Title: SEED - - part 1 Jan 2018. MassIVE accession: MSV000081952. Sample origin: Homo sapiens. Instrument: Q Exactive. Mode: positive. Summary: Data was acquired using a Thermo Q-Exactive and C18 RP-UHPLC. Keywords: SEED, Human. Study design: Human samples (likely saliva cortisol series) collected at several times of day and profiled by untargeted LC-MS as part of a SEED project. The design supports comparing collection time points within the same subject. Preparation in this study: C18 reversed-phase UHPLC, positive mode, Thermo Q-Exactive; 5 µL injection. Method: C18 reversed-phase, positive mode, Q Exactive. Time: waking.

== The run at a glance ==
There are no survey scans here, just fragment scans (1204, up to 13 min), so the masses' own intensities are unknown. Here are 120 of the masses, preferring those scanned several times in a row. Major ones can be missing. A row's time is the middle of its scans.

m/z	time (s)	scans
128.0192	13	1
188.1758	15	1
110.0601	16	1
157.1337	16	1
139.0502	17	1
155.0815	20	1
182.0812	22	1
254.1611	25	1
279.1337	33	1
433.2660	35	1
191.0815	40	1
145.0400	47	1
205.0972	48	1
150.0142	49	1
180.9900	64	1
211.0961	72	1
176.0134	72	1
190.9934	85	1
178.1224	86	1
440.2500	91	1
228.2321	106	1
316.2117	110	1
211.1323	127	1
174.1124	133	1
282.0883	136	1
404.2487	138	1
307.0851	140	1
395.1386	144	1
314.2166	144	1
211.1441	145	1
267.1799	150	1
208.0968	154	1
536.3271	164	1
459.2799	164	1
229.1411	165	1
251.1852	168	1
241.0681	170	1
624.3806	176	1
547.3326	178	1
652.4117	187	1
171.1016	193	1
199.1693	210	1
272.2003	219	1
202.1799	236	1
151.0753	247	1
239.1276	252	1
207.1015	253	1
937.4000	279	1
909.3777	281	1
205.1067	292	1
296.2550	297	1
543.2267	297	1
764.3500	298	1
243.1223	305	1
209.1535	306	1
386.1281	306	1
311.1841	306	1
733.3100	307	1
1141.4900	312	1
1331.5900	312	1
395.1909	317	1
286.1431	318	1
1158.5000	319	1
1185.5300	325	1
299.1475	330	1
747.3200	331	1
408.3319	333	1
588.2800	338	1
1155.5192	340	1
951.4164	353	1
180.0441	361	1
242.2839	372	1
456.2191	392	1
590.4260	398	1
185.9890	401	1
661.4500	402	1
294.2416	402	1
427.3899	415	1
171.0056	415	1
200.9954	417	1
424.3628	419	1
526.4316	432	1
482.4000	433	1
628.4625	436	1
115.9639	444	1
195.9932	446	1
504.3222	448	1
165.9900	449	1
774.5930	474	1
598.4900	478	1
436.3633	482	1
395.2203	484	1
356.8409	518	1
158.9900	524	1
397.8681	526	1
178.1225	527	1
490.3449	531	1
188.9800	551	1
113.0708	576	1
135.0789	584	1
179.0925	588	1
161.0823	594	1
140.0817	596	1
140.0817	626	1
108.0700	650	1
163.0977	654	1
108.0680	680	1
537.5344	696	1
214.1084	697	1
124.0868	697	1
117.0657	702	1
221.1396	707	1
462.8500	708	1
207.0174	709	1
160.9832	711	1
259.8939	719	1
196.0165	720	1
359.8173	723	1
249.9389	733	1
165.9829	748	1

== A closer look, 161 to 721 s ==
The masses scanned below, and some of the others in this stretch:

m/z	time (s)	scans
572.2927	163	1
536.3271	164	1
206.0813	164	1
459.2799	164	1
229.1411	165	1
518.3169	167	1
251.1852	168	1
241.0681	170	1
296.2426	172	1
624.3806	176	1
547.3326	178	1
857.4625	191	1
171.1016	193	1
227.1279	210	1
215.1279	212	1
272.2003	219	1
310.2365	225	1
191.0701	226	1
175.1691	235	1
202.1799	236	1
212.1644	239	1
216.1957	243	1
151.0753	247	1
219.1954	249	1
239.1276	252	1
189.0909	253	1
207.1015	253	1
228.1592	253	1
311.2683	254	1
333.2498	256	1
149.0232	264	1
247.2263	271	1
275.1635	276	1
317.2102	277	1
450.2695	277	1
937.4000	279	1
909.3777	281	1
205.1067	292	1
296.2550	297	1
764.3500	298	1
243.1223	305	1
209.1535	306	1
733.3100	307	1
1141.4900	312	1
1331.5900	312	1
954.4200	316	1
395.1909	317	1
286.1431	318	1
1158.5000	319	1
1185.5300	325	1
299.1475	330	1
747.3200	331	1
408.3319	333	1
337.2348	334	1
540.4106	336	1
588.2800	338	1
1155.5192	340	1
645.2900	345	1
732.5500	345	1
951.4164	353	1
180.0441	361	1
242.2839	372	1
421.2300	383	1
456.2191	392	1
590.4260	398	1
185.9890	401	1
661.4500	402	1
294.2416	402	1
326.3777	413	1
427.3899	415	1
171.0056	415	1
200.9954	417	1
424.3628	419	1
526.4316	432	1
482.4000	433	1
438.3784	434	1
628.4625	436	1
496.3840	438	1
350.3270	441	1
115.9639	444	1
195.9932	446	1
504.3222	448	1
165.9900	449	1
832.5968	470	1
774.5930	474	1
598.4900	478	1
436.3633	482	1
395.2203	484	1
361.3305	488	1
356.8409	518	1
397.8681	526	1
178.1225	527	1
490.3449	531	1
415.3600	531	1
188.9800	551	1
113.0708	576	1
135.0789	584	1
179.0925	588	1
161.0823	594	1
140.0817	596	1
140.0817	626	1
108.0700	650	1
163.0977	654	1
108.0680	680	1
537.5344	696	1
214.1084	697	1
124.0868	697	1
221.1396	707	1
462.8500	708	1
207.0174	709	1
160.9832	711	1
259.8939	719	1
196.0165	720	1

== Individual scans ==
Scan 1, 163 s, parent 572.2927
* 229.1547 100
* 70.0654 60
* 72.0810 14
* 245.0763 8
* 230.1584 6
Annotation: The ion is C25H42N5O10+.
Assigned peaks:
  245.0763 C9H13N2O6+
  229.1547 C11H21N2O3+
  72.0810 C4H10N+
  70.0654 C4H8N+

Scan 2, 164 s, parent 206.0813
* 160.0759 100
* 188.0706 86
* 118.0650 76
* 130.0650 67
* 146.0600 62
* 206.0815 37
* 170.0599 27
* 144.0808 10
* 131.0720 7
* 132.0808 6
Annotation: [M+H]+ of Indolelactic acid (C11H11NO3); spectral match. O=C(O)C(O)Cc1c[nH]c2ccccc12.
Assigned peaks:
  206.0815 C11H12NO3+ precursor
  188.0706 C11H10NO2+ (H2O lost)
  170.0599 C11H8NO+ (2 H2O lost)
  160.0759 C10H10NO+ (CH2O2 lost)
  146.0600 C9H8NO+ (C2H4O2 lost)
  144.0808 C10H10N+ (CH2O3 lost)
  132.0808 C9H10N+ (*Cc1c[nH]c2ccccc12)
  130.0650 C9H8N+ indolylmethyl (quinolinium)
  118.0650 C8H8N+ (*c1c[nH]c2ccccc12)

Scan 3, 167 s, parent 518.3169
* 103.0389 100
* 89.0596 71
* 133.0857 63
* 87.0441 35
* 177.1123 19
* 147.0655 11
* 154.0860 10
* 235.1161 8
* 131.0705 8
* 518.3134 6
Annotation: C22H48NO12+; most likely C22H44O12 as [M+NH4]+. No structure assigned.
Structure candidates for C22H44O12 [M+NH4]+, most likely first:
  CCOC(=O)COCCOCCOCCOCCOCCOCCOCCOCCOCCO (in silico), p=0.20
  COC(=O)CCOCCOCCOCCOCCOCCOCCOCCOCCOCCO, p=0.03
  something else, p=0.77
Assigned peaks:
  518.3134 C22H48NO12+ precursor
  177.1123 C8H17O4+
  154.0860 C8H12NO2+
  147.0655 C6H11O4+
  133.0857 C6H13O3+
  131.0705 C6H11O3+
  103.0389 C4H7O3+
  89.0596 C4H9O2+
  87.0441 C4H7O2+

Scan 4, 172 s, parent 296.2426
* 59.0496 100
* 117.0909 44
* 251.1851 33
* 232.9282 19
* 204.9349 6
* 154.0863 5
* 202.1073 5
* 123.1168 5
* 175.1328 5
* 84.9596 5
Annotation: C14H34NO5+; most likely C14H30O5 as [M+NH4]+. No structure assigned.
Structure candidates for C14H30O5 [M+NH4]+, most likely first:
  CCOCC(C)OCC(C)OCC(C)OCC(C)O, p=0.39
  2-[2-[2-(2-ethoxypropoxy)propoxy]propoxy]propan-1-ol, CCOC(C)COC(C)COC(C)COC(C)CO, p=0.23
  something else, p=0.38
Assigned peaks:
  251.1851 C12H27O5+ (C2H7N lost)
  123.1168 C9H15+
  117.0909 C6H13O2+
  59.0496 C3H7O+

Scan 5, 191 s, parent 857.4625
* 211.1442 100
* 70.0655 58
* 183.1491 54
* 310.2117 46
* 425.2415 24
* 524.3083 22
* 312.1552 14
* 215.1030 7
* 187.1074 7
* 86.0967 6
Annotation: C38H65N8O14+; most likely C38H64N8O14 as [M+H]+. No structure assigned.
Assigned peaks:
  310.2117 C16H28N3O3+
  211.1442 C11H19N2O2+
  187.1074 C8H15N2O3+
  183.1491 C10H19N2O+
  86.0967 C5H12N+
  70.0655 C4H8N+

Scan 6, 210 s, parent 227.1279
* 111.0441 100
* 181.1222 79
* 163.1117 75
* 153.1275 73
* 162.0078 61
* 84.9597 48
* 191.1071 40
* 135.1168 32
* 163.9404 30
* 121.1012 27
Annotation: The ion is C12H19O4+. May be an in-source fragment.
Assigned peaks:
  191.1071 C12H15O2+ (2 H2O lost)
  181.1222 C11H17O2+ (CH2O2 lost)
  163.1117 C11H15O+ (CH2O2 + H2O lost)
  153.1275 C10H17O+ (C2H2O3 lost)
  135.1168 C10H15+ (C2H4O4 lost)
  121.1012 C9H13+
  111.0441 C6H7O2+

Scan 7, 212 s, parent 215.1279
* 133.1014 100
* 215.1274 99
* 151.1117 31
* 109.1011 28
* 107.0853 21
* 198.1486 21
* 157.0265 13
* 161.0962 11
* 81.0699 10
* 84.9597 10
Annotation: C11H19O4+; most likely C11H18O4 as [M+H]+. No structure assigned.
Assigned peaks:
  215.1274 C11H19O4+ precursor
  161.0962 C11H13O+ (3 H2O lost)
  151.1117 C10H15O+ (CH2O2 + H2O lost)
  133.1014 C10H13+
  109.1011 C8H13+
  107.0853 C8H11+
  81.0699 C6H9+

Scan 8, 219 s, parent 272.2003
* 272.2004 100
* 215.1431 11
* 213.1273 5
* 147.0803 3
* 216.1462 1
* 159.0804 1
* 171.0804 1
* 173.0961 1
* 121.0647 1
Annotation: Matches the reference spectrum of Dextromethorphan. Formula C18H25NO, ion [M+H]+, structure COc1ccc2c(c1)C13CCCCC1C(C2)N(C)CC3.
Assigned peaks:
  272.2004 C18H26NO+ precursor
  215.1431 C15H19O+ (C3H7N lost)
  213.1273 C15H17O+ (C3H9N lost)
  173.0961 C12H13O+ (C6H13N lost)
  171.0804 C12H11O+
  159.0804 C11H11O+
  147.0803 C10H11O+
  121.0647 C8H9O+ methoxybenzyl

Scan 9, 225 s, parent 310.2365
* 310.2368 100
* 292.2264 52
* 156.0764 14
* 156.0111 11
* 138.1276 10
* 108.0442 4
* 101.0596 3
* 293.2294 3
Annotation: Ion formula probably C18H32NO3+. A better scan would help confirm this.
Assigned peaks:
  310.2368 C18H32NO3+ precursor
  292.2264 C18H30NO2+ (H2O lost)
  138.1276 C9H16N+
  108.0442 C6H6NO+
  101.0596 C5H9O2+

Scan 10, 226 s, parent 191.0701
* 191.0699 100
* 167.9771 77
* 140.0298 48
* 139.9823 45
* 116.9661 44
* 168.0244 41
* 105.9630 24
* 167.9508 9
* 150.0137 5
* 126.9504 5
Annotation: Ion formula probably C11H11O3+. This spectrum alone may not be enough to confirm it. Much of the strong signal is not assigned to this ion.

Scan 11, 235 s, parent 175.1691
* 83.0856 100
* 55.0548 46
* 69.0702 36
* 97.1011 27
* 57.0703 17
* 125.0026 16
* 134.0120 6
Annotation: C10H23O2+; most likely C10H22O2 as [M+H]+. No structure assigned.
Structure candidates for C10H22O2 [M+H]+, most likely first:
  1,10-Decanediol, OCCCCCCCCCCO, p=0.07
  3,7-dimethyloctane-1,7-diol, CC(CCO)CCCC(C)(C)O, p=0.04
  something else, p=0.89
Assigned peaks:
  97.1011 C7H13+
  83.0856 C6H11+
  69.0702 C5H9+
  57.0703 C4H9+
  55.0548 C4H7+

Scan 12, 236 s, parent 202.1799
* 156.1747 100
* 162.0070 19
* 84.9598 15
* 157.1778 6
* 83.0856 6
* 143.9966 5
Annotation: C11H24NO2+; most likely C11H23NO2 as [M+H]+. No structure assigned.
Structure candidates for C11H23NO2 [M+H]+, most likely first:
  2-aminoundecanoic acid, CCCCCCCCCC(N)C(=O)O, p=0.45
  CC(C)CCCCCCC(N)C(=O)O (in silico), p=0.07
  something else, p=0.48
Assigned peaks:
  156.1747 C10H22N+ (CH2O2 lost)
  83.0856 C6H11+

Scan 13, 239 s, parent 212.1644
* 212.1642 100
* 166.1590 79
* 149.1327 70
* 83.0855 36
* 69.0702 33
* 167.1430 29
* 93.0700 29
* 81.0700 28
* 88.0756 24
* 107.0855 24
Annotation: The ion is C12H22NO2+.
Assigned peaks:
  212.1642 C12H22NO2+ precursor
  167.1430 C11H19O+ (CH3NO lost)
  166.1590 C11H20N+ (CH2O2 lost)
  149.1327 C11H17+ (CH5NO2 lost)
  107.0855 C8H11+
  93.0700 C7H9+
  88.0756 C4H10NO+
  83.0855 C6H11+
  81.0700 C6H9+
  69.0702 C5H9+

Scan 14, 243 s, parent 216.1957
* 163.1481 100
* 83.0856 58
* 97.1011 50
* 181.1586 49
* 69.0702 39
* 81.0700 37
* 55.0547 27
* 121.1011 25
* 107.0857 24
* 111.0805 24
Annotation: The ion is C12H26NO2+. Likely class: Fatty Acyls.
Assigned peaks:
  181.1586 C12H21O+ (H2O + NH3 lost)
  163.1481 C12H19+ (2 H2O + NH3 lost)
  121.1011 C9H13+
  111.0805 C7H11O+
  107.0857 C8H11+
  97.1011 C7H13+
  83.0856 C6H11+
  81.0700 C6H9+
  69.0702 C5H9+
  55.0547 C4H7+

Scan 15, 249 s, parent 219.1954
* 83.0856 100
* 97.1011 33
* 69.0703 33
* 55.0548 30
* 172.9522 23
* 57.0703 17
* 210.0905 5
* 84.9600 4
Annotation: C12H27O3+; most likely C12H26O3 as [M+H]+. No structure assigned.
Structure candidates for C12H26O3 [M+H]+, most likely first:
  OCCCCCCCCCCOCCO (in silico), p=0.18
  something else, p=0.82
Assigned peaks:
  97.1011 C7H13+
  83.0856 C6H11+
  69.0703 C5H9+
  57.0703 C4H9+
  55.0548 C4H7+

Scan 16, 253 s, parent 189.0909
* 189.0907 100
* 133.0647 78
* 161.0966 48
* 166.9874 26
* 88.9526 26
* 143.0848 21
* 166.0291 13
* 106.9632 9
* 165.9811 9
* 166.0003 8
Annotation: The ion is C12H13O2+.
Assigned peaks:
  189.0907 C12H13O2+ precursor
  161.0966 C11H13O+ (CO lost)
  143.0848 C11H11+ (CH2O2 lost)
  133.0647 C9H9O+ (C3H4O lost)

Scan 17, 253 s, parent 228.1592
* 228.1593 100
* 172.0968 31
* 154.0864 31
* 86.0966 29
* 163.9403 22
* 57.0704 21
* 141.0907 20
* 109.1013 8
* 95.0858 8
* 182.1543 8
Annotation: The ion is C12H22NO3+.
Assigned peaks:
  228.1593 C12H22NO3+ precursor
  182.1543 C11H20NO+ (CH2O2 lost)
  172.0968 C8H14NO3+ (C4H8 lost)
  154.0864 C8H12NO2+ (C4H10O lost)
  141.0907 C8H13O2+ (C4H9NO lost)
  109.1013 C8H13+
  95.0858 C7H11+
  86.0966 C5H12N+
  57.0704 C4H9+

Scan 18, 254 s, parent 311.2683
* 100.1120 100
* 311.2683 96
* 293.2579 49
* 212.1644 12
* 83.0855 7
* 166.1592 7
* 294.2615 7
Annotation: [M+H]+ of C18H34N2O2; best candidate, uncertain: 1,8-diazacycloicosane-9,20-dione, O=C1CCCCCCCCCCC(=O)NCCCCCCN1.
Structure candidates for C18H34N2O2 [M+H]+, most likely first:
  1,8-diazacycloicosane-9,20-dione, O=C1CCCCCCCCCCC(=O)NCCCCCCN1, p=0.52
  something else, p=0.48
Assigned peaks:
  311.2683 C18H35N2O2+ precursor
  293.2579 C18H33N2O+ (H2O lost)
  212.1644 C12H22NO2+ (C6H13N lost)
  166.1592 C11H20N+
  100.1120 C6H14N+
  83.0855 C6H11+

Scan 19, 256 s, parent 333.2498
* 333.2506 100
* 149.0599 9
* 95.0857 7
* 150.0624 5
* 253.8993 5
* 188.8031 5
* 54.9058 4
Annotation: Appears at about the same time as scan 18, and together they fit one molecule, C18H34N2O2, as [M+H]+ there and [M+Na]+ here. The ion is then C18H34N2NaO2+.

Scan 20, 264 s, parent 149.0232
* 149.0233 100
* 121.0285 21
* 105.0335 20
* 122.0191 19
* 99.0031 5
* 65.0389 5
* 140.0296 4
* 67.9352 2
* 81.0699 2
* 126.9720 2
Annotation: The ion is C8H5O3+.
Assigned peaks:
  149.0233 C8H5O3+ precursor
  121.0285 C7H5O2+ (CO lost)
  105.0335 C7H5O+ (CO2 lost)
  65.0389 C5H5+ (C3O3 lost)

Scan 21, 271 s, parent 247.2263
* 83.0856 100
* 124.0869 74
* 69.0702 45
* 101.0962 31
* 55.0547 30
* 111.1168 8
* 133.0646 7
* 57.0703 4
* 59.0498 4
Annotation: C14H31O3+; most likely C14H30O3 as [M+H]+. No structure assigned.
Assigned peaks:
  111.1168 C8H15+
  101.0962 C6H13O+
  83.0856 C6H11+
  69.0702 C5H9+
  59.0498 C3H7O+
  57.0703 C4H9+
  55.0547 C4H7+

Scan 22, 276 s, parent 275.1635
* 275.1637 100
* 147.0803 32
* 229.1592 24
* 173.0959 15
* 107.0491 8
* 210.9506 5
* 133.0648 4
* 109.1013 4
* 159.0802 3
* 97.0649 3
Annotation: The ion is C17H23O3+. Likely class: Prenol lipids.
Assigned peaks:
  275.1637 C17H23O3+ precursor
  229.1592 C16H21O+ (CH2O2 lost)
  173.0959 C12H13O+
  159.0802 C11H11O+
  147.0803 C10H11O+
  133.0648 C9H9O+
  109.1013 C8H13+
  107.0491 C7H7O+
  97.0649 C6H9O+

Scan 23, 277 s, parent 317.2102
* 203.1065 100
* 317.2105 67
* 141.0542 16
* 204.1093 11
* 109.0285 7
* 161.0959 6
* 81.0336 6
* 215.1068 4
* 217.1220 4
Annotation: C20H29O3+; most likely C20H28O3 as [M+H]+. No structure assigned.
Structure candidates for C20H28O3 [M+H]+, most likely first:
  CC(C)(O)c1ccc2c(c1)CCC1C(C)(C(=O)O)CCCC21C, p=0.09
  15,18-Dihydroxyabieta-8,11,13-trien-7-one, CC(C)(O)c1ccc2c(c1)C(=O)CC1C(C)(CO)CCCC21C, p=0.09
  something else, p=0.82
Assigned peaks:
  317.2105 C20H29O3+ precursor
  217.1220 C14H17O2+
  215.1068 C14H15O2+
  203.1065 C13H15O2+
  161.0959 C11H13O+
  141.0542 C7H9O3+
  109.0285 C6H5O2+
  81.0336 C5H5O+

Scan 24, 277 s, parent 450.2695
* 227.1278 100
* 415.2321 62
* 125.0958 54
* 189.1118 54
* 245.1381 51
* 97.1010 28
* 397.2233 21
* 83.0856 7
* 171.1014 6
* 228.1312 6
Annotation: Ion formula probably C21H40NO9+.
Assigned peaks:
  415.2321 C21H35O8+ (H2O + NH3 lost)
  397.2233 C21H33O7+ (2 H2O + NH3 lost)
  245.1381 C12H21O5+
  227.1278 C12H19O4+
  189.1118 C9H17O4+
  171.1014 C9H15O3+
  125.0958 C8H13O+
  97.1010 C7H13+
  83.0856 C6H11+

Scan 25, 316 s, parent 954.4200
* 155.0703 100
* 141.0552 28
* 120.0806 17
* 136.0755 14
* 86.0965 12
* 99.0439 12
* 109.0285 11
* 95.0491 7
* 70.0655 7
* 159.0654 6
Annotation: Small ions: 155.0703 C8H11O3+, 141.0552 C7H9O3+, 120.0806 C8H10N+, 109.0285 C6H5O2+, 95.0491 C6H7O+, 86.0965 C5H12N+, 70.0655 C4H8N+. Possible markers: 120.0806 (phenylalanine immonium). No formula scored well. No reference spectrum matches.

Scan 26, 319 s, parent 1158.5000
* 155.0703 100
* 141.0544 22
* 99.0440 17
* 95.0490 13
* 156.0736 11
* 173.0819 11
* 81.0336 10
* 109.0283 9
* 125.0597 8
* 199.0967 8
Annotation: Small ions: 155.0703 C8H11O3+, 125.0597 C7H9O2+, 99.0440 C5H7O2+, 81.0336 C5H5O+. No formula scored well. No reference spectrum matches.

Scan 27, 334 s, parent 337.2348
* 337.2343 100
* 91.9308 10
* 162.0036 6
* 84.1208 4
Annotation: The ion is C18H34NaO4+. Another ion of the same compound would help confirm this.

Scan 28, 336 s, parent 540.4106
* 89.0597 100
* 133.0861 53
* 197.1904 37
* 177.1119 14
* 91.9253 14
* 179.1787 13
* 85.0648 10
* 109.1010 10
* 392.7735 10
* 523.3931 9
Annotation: C27H58NO9+; most likely C27H54O9 as [M+NH4]+. No structure assigned.
Assigned peaks:
  197.1904 C13H25O+
  179.1787 C13H23+
  177.1119 C8H17O4+
  133.0861 C6H13O3+
  109.1010 C8H13+
  89.0597 C4H9O2+
  85.0648 C5H9O+

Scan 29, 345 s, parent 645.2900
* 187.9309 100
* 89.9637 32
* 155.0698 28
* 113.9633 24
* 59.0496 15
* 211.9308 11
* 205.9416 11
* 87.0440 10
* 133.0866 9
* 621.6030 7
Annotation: Small ions: 133.0866 C6H13O3+, 87.0440 C4H7O2+, 59.0496 C3H7O+. No formula scored well. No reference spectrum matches.

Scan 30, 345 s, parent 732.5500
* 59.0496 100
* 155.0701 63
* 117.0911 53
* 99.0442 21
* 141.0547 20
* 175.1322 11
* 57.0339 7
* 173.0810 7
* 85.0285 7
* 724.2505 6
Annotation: [M+NH4]+ of C36H74O13; best candidate, uncertain: PPG (12), CC(O)COC(C)COC(C)COC(C)COC(C)COC(C)COC(C)COC(C)COC(C)COC(C)COC(C)COC(C)CO.
Structure candidates for C36H74O13 [M+NH4]+, most likely first:
  PPG (12), CC(O)COC(C)COC(C)COC(C)COC(C)COC(C)COC(C)COC(C)COC(C)COC(C)COC(C)COC(C)CO, p=0.52
  something else, p=0.48
Assigned peaks:
  175.1322 C9H19O3+
  173.0810 C8H13O4+
  155.0701 C8H11O3+
  141.0547 C7H9O3+
  117.0911 C6H13O2+
  99.0442 C5H7O2+
  85.0285 C4H5O2+
  59.0496 C3H7O+
  57.0339 C3H5O+

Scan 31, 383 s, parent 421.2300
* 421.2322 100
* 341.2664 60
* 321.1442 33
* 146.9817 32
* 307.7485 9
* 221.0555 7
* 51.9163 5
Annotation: [M+Na]+ of C18H39O7P, probably Tri(butoxyethyl)phosphate, CCCCOCCOP(=O)(OCCOCCCC)OCCOCCCC.
Structure candidates for C18H39O7P [M+Na]+, most likely first:
  Tri(butoxyethyl)phosphate, CCCCOCCOP(=O)(OCCOCCCC)OCCOCCCC, p=0.87
  something else, p=0.13
Assigned peaks:
  421.2322 C18H39NaO7P+ precursor
  341.2664 C18H38NaO4+ (HPO3 lost)
  321.1442 C12H27NaO6P+
  221.0555 C6H15NaO5P+
  146.9817 C2H5NaO4P+

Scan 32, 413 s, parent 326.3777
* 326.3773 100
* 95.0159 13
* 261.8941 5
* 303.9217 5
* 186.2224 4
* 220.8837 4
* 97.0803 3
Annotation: Ion formula probably C22H48N+. A better scan would help confirm this.

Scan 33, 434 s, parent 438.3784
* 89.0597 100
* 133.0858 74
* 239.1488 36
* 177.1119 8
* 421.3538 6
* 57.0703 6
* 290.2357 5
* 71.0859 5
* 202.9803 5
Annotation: C23H52NO6+; most likely C23H48O6 as [M+NH4]+. No structure assigned.
Structure candidates for C23H48O6 [M+NH4]+, most likely first:
  2-[2-[2-[2-(2-tridecoxyethoxy)ethoxy]ethoxy]ethoxy]ethanol, CCCCCCCCCCCCCOCCOCCOCCOCCOCCO, p=0.13
  CCCCCCCCCCCC(C)OCCOCCOCCOCCOCCO (in silico), p=0.08
  CCCCCCCC(CCCCC)OCCOCCOCCOCCOCCO, p=0.03
  something else, p=0.76
Assigned peaks:
  421.3538 C23H49O6+ (NH3 lost)
  239.1488 C10H23O6+
  71.0859 C5H11+
  57.0703 C4H9+

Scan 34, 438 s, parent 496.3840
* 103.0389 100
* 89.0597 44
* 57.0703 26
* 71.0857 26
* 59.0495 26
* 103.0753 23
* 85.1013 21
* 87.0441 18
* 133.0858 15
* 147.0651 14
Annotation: Tentatively CCCCCCCCCCCCCOCCOCCOCCOCCOCCOCC(=O)O or a related isomer (C25H50O8, [M+NH4]+). Likely class: Carboxylic acids and derivatives.
Assigned peaks:
  147.0651 C6H11O4+
  133.0858 C6H13O3+
  103.0753 C5H11O2+
  103.0389 C4H7O3+
  89.0597 C4H9O2+
  87.0441 C4H7O2+
  85.1013 C6H13+
  71.0857 C5H11+
  59.0495 C3H7O+
  57.0703 C4H9+

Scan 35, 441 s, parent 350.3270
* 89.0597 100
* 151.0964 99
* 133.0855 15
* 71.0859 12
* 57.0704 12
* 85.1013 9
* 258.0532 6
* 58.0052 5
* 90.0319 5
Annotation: Tentatively 2-[2-(2-tridecoxyethoxy)ethoxy]ethanol, CCCCCCCCCCCCCOCCOCCOCCO or a related isomer (C19H40O4, [M+NH4]+).
Assigned peaks:
  151.0964 C6H15O4+
  85.1013 C6H13+
  71.0859 C5H11+
  57.0704 C4H9+

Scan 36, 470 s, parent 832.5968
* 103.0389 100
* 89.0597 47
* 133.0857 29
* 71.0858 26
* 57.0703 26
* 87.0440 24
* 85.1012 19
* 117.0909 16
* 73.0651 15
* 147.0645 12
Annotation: Tentatively CCCCCCCCCCCCCCCOCCOCCOCCOCCOCCOCCOCCOCCOCCOCCOCCOCCOCC(=O)O or a related isomer (C41H82O15, [M+NH4]+).
Assigned peaks:
  147.0645 C6H11O4+
  133.0857 C6H13O3+
  117.0909 C6H13O2+
  103.0389 C4H7O3+
  89.0597 C4H9O2+
  87.0440 C4H7O2+
  85.1012 C6H13+
  73.0651 C4H9O+
  71.0858 C5H11+
  57.0703 C4H9+

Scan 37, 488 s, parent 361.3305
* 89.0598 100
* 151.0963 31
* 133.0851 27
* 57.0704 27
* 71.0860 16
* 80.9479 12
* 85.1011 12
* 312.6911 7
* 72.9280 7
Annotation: Tentatively 2-[2-(2-pentadecoxyethoxy)ethoxy]ethanol, CCCCCCCCCCCCCCCOCCOCCOCCO or a related isomer (C21H44O4, [M+H]+). Likely class: Organooxygen compounds.
Assigned peaks:
  151.0963 C6H15O4+
  85.1011 C6H13+
  71.0860 C5H11+
  57.0704 C4H9+

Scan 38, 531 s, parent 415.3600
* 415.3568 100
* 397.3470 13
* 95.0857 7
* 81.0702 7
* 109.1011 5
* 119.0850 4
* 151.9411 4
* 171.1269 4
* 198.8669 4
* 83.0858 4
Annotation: Small ions: 119.0850 C9H11+, 109.1011 C8H13+, 95.0857 C7H11+, 83.0858 C6H11+, 81.0702 C6H9+. No formula scored well. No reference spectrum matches.

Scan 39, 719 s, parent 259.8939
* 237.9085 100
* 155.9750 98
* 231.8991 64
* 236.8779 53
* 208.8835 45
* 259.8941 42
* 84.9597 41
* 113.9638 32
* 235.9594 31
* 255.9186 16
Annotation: Likely inorganic or metal-containing ion.

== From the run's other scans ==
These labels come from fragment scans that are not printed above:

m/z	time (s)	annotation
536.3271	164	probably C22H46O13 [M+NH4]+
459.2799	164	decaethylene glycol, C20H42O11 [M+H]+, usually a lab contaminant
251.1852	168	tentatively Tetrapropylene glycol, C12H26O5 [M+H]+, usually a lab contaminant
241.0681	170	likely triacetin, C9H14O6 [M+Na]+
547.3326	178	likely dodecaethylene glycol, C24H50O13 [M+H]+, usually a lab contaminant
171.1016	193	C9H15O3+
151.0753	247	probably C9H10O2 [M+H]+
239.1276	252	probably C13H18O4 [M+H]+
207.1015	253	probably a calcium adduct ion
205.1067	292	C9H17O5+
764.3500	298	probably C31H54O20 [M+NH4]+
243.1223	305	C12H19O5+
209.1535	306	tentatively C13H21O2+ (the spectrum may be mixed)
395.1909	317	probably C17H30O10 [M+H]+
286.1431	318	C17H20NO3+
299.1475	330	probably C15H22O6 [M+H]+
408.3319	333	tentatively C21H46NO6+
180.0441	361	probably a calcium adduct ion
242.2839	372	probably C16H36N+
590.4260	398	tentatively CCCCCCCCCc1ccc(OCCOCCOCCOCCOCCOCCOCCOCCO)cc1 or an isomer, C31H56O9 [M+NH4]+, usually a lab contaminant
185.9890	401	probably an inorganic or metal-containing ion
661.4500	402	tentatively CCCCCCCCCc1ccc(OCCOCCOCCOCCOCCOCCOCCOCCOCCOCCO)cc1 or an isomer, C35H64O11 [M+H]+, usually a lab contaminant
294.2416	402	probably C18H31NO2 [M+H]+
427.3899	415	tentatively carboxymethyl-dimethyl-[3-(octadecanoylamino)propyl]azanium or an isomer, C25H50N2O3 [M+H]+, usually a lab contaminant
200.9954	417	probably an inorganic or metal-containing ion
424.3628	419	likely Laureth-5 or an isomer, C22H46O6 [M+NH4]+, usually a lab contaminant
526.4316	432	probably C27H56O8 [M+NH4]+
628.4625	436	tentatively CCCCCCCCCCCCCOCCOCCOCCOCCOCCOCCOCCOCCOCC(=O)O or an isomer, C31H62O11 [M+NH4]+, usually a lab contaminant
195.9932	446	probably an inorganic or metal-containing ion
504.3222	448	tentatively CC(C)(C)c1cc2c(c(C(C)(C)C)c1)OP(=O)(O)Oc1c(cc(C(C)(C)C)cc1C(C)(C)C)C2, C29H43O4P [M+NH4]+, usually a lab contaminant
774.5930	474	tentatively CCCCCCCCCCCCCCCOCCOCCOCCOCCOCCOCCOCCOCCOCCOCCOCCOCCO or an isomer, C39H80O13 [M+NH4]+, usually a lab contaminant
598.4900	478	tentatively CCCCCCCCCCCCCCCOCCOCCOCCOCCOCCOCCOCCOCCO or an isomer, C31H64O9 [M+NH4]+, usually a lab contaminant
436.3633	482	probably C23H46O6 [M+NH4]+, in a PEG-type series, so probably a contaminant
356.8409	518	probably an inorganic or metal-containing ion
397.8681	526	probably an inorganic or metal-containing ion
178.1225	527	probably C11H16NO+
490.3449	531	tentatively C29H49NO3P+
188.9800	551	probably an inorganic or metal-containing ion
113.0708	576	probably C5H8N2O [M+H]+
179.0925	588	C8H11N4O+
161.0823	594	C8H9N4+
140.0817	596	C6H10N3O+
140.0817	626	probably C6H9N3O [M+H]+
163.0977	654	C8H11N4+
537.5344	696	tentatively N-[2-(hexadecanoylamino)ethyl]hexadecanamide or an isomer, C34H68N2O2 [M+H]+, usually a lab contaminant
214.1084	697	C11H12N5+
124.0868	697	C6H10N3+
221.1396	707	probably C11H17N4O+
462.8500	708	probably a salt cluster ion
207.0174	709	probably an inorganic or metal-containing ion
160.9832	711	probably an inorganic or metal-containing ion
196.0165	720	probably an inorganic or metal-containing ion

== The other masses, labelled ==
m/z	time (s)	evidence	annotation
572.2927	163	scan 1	C25H42N5O10+
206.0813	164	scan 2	putatively Indolelactic acid, C11H11NO3 [M+H]+
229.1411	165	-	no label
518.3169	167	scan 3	probably C22H44O12 [M+NH4]+
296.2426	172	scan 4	probably C14H30O5 [M+NH4]+
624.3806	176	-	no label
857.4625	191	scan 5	probably C38H64N8O14 [M+H]+
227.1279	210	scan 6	C12H19O4+
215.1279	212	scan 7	probably C11H18O4 [M+H]+
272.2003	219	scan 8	putatively Dextromethorphan, C18H25NO [M+H]+
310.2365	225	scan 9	tentatively C18H32NO3+
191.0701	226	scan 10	tentatively C11H11O3+ (the spectrum may be mixed)
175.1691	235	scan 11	probably C10H22O2 [M+H]+
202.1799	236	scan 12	probably C11H23NO2 [M+H]+
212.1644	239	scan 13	C12H22NO2+
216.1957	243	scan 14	C12H26NO2+
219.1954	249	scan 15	probably C12H26O3 [M+H]+
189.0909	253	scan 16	C12H13O2+
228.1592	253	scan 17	C12H22NO3+
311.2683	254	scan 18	tentatively 1,8-diazacycloicosane-9,20-dione, C18H34N2O2 [M+H]+, usually a lab contaminant
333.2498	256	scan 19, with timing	probably [M+Na]+ of the molecule that gives 311.2683 (tentatively 1,8-diazacycloicosane-9,20-dione), usually a lab contaminant
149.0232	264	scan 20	C8H5O3+
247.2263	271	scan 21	probably C14H30O3 [M+H]+
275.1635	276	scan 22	C17H23O3+
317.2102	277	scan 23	probably C20H28O3 [M+H]+
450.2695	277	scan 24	tentatively C21H40NO9+
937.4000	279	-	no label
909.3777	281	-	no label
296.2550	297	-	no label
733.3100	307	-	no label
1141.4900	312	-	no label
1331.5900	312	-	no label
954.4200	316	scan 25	no label
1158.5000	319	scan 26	no label
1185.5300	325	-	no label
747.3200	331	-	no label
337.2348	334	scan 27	probably C18H34NaO4+
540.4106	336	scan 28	probably C27H54O9 [M+NH4]+
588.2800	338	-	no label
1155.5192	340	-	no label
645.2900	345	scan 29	no label
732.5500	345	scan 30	tentatively PPG (12), C36H74O13 [M+NH4]+, usually a lab contaminant
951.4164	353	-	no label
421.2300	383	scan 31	likely Tri(butoxyethyl)phosphate, C18H39O7P [M+Na]+, usually a lab contaminant
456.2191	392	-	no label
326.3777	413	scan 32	tentatively C22H48N+
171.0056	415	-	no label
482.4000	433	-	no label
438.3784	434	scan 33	probably C23H48O6 [M+NH4]+
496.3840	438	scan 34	tentatively CCCCCCCCCCCCCOCCOCCOCCOCCOCCOCC(=O)O or an isomer, C25H50O8 [M+NH4]+, usually a lab contaminant
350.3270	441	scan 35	tentatively 2-[2-(2-tridecoxyethoxy)ethoxy]ethanol or an isomer, C19H40O4 [M+NH4]+, usually a lab contaminant
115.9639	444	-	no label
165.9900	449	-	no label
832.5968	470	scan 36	tentatively CCCCCCCCCCCCCCCOCCOCCOCCOCCOCCOCCOCCOCCOCCOCCOCCOCCOCC(=O)O or an isomer, C41H82O15 [M+NH4]+, usually a lab contaminant
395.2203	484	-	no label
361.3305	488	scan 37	tentatively 2-[2-(2-pentadecoxyethoxy)ethoxy]ethanol or an isomer, C21H44O4 [M+H]+, usually a lab contaminant
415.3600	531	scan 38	no label
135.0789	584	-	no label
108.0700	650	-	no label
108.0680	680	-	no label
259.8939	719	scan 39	probably an inorganic or metal-containing ion

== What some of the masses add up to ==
- At 254 s, 2 masses probably come from one molecule, tentatively 1,8-diazacycloicosane-9,20-dione (C18H34N2O2), usually a lab contaminant: 311.2683 [M+H]+ and 333.2498 [M+Na]+.